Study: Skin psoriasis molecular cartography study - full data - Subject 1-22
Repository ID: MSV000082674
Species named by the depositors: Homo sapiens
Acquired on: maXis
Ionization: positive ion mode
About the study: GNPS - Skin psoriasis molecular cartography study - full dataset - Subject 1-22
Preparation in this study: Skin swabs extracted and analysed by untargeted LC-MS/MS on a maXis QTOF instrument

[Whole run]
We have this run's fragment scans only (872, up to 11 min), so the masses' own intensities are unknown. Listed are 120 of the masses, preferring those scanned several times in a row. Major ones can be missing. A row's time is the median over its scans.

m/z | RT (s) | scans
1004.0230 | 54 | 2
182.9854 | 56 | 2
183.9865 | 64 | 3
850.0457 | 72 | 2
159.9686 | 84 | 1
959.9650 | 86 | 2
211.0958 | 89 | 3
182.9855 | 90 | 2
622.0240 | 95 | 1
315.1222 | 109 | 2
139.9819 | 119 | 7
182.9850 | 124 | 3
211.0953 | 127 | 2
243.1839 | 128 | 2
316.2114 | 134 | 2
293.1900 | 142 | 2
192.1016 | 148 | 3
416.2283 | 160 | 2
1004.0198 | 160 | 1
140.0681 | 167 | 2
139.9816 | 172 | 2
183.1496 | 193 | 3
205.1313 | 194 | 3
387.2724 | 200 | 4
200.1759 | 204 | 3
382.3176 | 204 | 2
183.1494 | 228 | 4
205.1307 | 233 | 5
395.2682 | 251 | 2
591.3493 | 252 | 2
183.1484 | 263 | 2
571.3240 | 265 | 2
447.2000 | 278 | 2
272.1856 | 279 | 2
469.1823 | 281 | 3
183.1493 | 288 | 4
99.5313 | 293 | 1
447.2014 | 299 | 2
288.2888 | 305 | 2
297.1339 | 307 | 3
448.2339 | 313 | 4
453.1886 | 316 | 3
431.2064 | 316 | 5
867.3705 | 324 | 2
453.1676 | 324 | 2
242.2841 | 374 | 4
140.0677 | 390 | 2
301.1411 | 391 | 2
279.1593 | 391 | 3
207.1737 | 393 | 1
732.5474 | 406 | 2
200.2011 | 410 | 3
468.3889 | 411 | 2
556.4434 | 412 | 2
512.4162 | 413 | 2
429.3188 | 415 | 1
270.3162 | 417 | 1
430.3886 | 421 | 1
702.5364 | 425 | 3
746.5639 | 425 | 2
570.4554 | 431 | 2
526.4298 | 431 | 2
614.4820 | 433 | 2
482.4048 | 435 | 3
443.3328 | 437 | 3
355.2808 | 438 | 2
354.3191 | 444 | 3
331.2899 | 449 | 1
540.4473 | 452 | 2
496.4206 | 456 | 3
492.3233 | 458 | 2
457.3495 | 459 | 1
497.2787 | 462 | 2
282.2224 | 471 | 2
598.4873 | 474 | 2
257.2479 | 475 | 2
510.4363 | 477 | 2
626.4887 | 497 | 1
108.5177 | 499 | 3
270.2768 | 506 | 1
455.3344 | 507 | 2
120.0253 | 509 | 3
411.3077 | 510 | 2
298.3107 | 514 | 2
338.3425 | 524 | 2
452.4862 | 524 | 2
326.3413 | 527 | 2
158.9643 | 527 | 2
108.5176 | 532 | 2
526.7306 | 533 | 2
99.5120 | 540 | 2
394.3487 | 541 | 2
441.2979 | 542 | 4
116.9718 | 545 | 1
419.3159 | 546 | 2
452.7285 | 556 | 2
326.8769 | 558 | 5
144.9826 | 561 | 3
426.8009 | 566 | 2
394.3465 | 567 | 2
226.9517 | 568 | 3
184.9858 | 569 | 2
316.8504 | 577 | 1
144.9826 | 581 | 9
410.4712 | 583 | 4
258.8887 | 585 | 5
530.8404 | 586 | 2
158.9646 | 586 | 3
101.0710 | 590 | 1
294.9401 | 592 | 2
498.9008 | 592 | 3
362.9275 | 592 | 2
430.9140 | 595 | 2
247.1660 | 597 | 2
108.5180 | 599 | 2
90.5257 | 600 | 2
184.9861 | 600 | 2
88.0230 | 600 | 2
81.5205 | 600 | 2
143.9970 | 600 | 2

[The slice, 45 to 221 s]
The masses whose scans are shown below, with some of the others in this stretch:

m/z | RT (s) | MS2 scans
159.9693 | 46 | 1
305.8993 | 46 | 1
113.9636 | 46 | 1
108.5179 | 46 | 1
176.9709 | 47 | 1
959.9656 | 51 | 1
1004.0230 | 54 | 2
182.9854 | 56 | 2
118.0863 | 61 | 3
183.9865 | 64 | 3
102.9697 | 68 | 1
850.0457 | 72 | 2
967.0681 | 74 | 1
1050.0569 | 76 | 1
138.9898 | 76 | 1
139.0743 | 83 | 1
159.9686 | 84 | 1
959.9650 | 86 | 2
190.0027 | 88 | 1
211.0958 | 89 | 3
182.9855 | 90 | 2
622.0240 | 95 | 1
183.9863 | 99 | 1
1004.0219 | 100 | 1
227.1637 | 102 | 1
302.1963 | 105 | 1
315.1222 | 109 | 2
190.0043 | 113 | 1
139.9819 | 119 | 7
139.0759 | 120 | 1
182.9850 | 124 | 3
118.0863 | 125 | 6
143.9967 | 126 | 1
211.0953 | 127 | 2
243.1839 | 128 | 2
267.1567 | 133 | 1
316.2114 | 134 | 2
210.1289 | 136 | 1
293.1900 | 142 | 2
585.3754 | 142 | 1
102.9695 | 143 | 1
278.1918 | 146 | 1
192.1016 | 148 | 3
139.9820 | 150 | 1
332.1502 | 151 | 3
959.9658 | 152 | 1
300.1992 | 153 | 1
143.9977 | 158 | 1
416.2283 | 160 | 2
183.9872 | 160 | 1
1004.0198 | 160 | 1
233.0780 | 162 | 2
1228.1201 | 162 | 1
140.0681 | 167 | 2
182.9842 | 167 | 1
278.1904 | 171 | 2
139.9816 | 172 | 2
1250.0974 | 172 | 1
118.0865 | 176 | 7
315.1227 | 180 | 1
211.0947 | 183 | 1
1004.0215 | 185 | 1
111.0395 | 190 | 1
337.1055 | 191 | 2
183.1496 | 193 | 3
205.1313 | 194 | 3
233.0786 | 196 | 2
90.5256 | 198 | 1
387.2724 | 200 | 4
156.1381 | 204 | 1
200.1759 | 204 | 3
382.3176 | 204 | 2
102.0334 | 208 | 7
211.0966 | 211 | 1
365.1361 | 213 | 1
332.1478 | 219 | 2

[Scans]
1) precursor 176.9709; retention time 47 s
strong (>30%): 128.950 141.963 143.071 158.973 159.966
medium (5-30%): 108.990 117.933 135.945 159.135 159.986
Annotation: Tentative composition CH7O6P2+. Much of the strong signal is not assigned to this ion.

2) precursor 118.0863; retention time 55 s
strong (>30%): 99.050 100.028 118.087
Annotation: Tentative composition C5H12NO2+. May be an in-source fragment.

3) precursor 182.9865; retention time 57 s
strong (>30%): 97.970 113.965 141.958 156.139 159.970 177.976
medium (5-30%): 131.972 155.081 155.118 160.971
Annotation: Likely inorganic or metal-containing ion. Estimated probability 0.80.

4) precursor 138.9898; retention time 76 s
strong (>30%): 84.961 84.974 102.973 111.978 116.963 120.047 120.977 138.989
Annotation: Likely inorganic or metal-containing ion. Estimated probability 0.80.

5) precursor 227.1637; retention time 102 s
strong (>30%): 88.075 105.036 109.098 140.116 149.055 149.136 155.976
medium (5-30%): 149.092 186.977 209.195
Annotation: Tentative composition C13H23O3+. A better scan would help confirm this. Much of the strong signal is not assigned to this ion.

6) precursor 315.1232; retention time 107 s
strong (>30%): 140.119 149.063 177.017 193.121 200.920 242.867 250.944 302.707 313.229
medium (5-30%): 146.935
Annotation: Tentative composition C18H19O5+. A better scan would help confirm this. Much of the strong signal is not assigned to this ion.

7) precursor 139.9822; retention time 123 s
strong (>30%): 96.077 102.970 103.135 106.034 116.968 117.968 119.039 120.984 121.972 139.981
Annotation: Likely inorganic or metal-containing ion. A better scan would help confirm this. Estimated probability 0.72.

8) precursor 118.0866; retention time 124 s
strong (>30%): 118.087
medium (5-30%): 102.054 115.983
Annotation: Tentative composition C5H12NO2+. A better scan would help confirm this.

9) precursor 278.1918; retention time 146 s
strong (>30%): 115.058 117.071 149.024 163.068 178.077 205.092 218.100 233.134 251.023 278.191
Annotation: Composition C20H24N+; not identified further. A better scan would help confirm this. Much of the strong signal is not assigned to this ion.

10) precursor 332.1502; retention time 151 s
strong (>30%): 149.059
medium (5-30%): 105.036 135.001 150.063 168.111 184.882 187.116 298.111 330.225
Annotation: Tentative composition C18H22NO5+. A better scan would help confirm this. Much of the strong signal is not assigned to this ion.

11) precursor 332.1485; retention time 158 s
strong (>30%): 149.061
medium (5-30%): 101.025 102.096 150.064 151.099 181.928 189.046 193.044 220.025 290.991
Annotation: Tentative composition C18H22NO5+.

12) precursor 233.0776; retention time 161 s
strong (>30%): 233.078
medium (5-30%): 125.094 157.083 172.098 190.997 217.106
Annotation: Tentative composition C11H14NaO4+. This ion alone may not settle the call.

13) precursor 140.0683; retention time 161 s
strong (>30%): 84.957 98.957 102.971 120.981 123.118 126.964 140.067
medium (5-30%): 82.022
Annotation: Tentative composition C5H11NNaO2+. This ion alone may not settle the call. Much of the strong signal is not assigned to this ion.

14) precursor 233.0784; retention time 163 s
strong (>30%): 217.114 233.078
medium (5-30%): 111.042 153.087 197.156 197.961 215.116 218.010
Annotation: Tentative composition C11H14NaO4+. This ion alone may not settle the call.

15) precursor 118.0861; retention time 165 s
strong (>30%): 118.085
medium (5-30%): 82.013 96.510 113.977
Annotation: Tentative composition C5H12NO2+. A better scan would help confirm this.

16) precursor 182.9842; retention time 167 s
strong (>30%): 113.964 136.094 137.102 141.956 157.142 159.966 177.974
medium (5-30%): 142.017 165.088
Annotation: Likely inorganic or metal-containing ion. A better scan would help confirm this. Estimated probability 0.72.

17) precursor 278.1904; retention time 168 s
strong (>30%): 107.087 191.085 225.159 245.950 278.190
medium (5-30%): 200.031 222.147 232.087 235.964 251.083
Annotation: Tentative composition C20H24N+. Much of the strong signal is not assigned to this ion.

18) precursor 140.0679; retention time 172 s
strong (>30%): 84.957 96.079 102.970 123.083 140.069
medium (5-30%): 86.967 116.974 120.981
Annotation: Tentative composition C5H11NNaO2+. This ion alone may not settle the call. Much of the strong signal is not assigned to this ion.

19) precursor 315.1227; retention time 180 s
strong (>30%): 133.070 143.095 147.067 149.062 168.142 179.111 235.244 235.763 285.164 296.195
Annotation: Tentative composition C18H19O5+. A better scan would help confirm this. Much of the strong signal is not assigned to this ion.

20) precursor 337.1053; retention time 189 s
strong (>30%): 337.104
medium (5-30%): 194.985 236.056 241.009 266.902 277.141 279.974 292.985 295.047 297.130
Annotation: Tentative composition C18H18NaO5+. This ion alone may not settle the call. Much of the strong signal is not assigned to this ion.

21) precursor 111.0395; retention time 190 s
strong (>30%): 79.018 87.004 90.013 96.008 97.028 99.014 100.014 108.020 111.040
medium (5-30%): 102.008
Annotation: Formula: undetermined. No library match.

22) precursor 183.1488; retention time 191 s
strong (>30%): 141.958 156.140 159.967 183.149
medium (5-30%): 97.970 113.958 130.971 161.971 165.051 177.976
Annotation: Composition C10H19N2O+; not identified further. A better scan would help confirm this. Much of the strong signal is not assigned to this ion.

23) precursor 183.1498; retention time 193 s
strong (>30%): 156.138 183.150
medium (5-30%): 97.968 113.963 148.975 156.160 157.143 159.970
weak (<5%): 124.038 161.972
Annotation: C10H19N2O+; most likely C10H18N2O as [M+H]+. No structure assigned. A better scan would help confirm this. Estimated probability 0.75.
Peak formulas, by exact mass: 183.150 precursor; 156.138 C9H18NO+ (HCN lost)

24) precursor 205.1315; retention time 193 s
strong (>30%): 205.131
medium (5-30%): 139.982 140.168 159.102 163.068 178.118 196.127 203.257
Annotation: Comes out with scan 23, and the two masses fit one molecule, C10H18N2O, as [M+H]+ there and [M+Na]+ here. So this ion is probably C10H18N2NaO+.

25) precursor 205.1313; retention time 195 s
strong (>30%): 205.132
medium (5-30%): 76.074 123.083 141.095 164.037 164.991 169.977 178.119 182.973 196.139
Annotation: Appears at about the same time as scan 23, and together they fit one molecule, C10H18N2O, as [M+H]+ there and [M+Na]+ here. The ion is then C10H18N2NaO+.

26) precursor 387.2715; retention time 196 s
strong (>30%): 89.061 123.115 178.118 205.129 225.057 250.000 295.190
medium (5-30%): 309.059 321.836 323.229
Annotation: Tentative composition C20H36N4NaO2+. A better scan would help confirm this.

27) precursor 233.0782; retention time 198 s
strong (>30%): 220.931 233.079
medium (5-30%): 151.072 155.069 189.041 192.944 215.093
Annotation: Tentative composition C11H14NaO4+.

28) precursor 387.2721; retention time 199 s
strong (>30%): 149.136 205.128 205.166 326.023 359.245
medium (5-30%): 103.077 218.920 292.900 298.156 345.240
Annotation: Composition C20H36N4NaO2+; not identified further. A better scan would help confirm this. Much of the strong signal is not assigned to this ion.

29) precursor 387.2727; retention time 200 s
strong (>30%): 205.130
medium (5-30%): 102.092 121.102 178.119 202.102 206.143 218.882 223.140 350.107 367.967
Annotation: Composition C20H36N4NaO2+; not identified further. A better scan would help confirm this. Estimated probability 0.96.
Peak formulas, by exact mass: 205.130 C10H18N2NaO+ (C10H18N2O lost); 121.102 C9H13+; 102.092 C5H12NO+

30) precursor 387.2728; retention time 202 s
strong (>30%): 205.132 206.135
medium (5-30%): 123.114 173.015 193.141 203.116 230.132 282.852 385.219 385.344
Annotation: Composition C20H36N4NaO2+; not identified further. A better scan would help confirm this. Much of the strong signal is not assigned to this ion.

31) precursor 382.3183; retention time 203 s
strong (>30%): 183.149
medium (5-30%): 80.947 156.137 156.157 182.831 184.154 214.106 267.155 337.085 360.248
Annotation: Tentative composition C20H40N5O2+. This ion alone may not settle the call. Estimated probability 0.86.
Peak formulas, by exact mass: 183.149 C10H19N2O+ (C10H21N3O lost)

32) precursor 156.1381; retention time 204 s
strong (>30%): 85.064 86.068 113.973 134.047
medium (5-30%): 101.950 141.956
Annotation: Tentative composition C9H18NO+. Much of the strong signal is not assigned to this ion.

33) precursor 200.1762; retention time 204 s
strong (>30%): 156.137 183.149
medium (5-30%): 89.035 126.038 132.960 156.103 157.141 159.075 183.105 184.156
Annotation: Tentative composition C10H22N3O+. This ion alone may not settle the call. Estimated probability 0.79.
Peak formulas, by exact mass: 183.149 C10H19N2O+ (NH3 lost); 156.137 C9H18NO+ (CH4N2 lost)

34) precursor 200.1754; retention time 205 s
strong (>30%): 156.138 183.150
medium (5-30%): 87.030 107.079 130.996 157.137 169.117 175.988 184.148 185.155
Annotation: Tentative composition C10H22N3O+. This ion alone may not settle the call. Estimated probability 0.82.
Peak formulas, by exact mass: 183.150 C10H19N2O+ (NH3 lost); 156.138 C9H18NO+ (CH4N2 lost)

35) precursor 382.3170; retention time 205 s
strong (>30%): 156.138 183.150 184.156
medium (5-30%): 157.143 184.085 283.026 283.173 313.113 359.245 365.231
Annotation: Tentative composition C20H40N5O2+. This ion alone may not settle the call. Estimated probability 0.81.
Peak formulas, by exact mass: 183.150 C10H19N2O+ (C10H21N3O lost); 156.138 C9H18NO+

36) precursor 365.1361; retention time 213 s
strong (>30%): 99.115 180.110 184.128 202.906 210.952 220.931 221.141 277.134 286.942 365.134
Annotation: Composition C20H22NaO5+; not identified further. This ion alone may not settle the call. Much of the strong signal is not assigned to this ion.

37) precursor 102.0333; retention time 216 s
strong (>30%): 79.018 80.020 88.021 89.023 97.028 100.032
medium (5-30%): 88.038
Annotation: Formula: undetermined. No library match.

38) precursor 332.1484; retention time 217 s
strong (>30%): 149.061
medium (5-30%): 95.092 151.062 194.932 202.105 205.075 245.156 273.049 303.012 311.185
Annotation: Composition C18H22NO5+; not identified further. A better scan would help confirm this.

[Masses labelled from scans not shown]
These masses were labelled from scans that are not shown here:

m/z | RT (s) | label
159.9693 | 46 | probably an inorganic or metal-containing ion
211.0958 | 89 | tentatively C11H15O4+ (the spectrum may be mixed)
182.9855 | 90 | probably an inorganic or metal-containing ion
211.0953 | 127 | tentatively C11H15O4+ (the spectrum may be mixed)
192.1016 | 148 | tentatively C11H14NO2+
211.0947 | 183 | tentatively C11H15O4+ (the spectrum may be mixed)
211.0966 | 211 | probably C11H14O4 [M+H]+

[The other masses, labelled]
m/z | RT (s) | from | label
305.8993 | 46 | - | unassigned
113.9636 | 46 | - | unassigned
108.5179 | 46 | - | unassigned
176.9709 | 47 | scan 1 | tentatively CH7O6P2+ (the spectrum may be mixed)
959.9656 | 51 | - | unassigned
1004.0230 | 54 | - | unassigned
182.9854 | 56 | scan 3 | probably an inorganic or metal-containing ion
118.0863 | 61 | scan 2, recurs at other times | tentatively C5H12NO2+ (perhaps background, or a peak's tail)
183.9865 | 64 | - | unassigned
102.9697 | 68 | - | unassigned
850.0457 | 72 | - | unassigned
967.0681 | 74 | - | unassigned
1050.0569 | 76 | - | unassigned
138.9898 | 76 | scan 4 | probably an inorganic or metal-containing ion
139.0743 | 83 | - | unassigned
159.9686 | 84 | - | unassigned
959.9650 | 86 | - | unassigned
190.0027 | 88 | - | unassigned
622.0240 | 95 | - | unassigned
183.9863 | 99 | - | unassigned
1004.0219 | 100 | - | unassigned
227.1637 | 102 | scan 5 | tentatively C13H23O3+ (the spectrum may be mixed)
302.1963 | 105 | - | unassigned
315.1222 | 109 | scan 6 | tentatively C18H19O5+ (the spectrum may be mixed)
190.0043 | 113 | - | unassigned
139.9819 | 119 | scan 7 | probably an inorganic or metal-containing ion
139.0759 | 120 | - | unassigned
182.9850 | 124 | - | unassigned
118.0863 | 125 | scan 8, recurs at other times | tentatively C5H12NO2+ (perhaps background, or a peak's tail)
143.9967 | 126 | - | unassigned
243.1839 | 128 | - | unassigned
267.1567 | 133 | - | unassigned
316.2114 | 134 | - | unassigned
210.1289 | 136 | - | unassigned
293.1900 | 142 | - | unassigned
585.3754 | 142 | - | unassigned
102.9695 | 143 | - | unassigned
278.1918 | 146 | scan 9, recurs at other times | probably C20H24N+ (the spectrum may be mixed) (perhaps background, or a peak's tail)
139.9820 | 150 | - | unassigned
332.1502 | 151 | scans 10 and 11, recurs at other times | tentatively C18H22NO5+ (the spectrum may be mixed) (perhaps background, or a peak's tail)
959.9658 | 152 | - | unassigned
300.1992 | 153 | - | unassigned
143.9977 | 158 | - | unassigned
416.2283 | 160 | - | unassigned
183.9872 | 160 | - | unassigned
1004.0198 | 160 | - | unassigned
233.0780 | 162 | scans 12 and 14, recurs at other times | tentatively C11H14NaO4+ (perhaps background, or a peak's tail)
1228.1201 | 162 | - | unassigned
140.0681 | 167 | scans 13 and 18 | tentatively C5H11NNaO2+ (the spectrum may be mixed)
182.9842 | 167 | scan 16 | probably an inorganic or metal-containing ion
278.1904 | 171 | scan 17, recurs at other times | tentatively C20H24N+ (the spectrum may be mixed) (perhaps background, or a peak's tail)
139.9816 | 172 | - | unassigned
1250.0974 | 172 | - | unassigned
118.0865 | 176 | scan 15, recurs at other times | tentatively C5H12NO2+ (perhaps background, or a peak's tail)
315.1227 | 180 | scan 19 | tentatively C18H19O5+ (the spectrum may be mixed)
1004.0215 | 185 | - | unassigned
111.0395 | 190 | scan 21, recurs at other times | unassigned (perhaps background, or a peak's tail)
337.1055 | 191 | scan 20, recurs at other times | tentatively C18H18NaO5+ (the spectrum may be mixed) (perhaps background, or a peak's tail)
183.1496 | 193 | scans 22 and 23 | probably C10H18N2O [M+H]+
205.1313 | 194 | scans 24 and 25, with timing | probably [M+Na]+ of the molecule that gives 183.1496 (C10H18N2O)
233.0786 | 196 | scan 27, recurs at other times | tentatively C11H14NaO4+ (perhaps background, or a peak's tail)
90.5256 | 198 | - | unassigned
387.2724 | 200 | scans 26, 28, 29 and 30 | tentatively C20H36N4NaO2+
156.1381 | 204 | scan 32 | tentatively C9H18NO+ (the spectrum may be mixed)
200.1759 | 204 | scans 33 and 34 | tentatively C10H22N3O+
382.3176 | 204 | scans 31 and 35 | tentatively C20H40N5O2+
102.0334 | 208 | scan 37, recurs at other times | unassigned (perhaps background, or a peak's tail)
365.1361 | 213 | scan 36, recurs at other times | probably C20H22NaO5+ (the spectrum may be mixed) (perhaps background, or a peak's tail)
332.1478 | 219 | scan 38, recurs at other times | probably C18H22NO5+ (perhaps background, or a peak's tail)

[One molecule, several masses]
- At 193 s, 2 masses probably come from one molecule, C10H18N2O: 183.1496 [M+H]+ and 205.1313 [M+Na]+.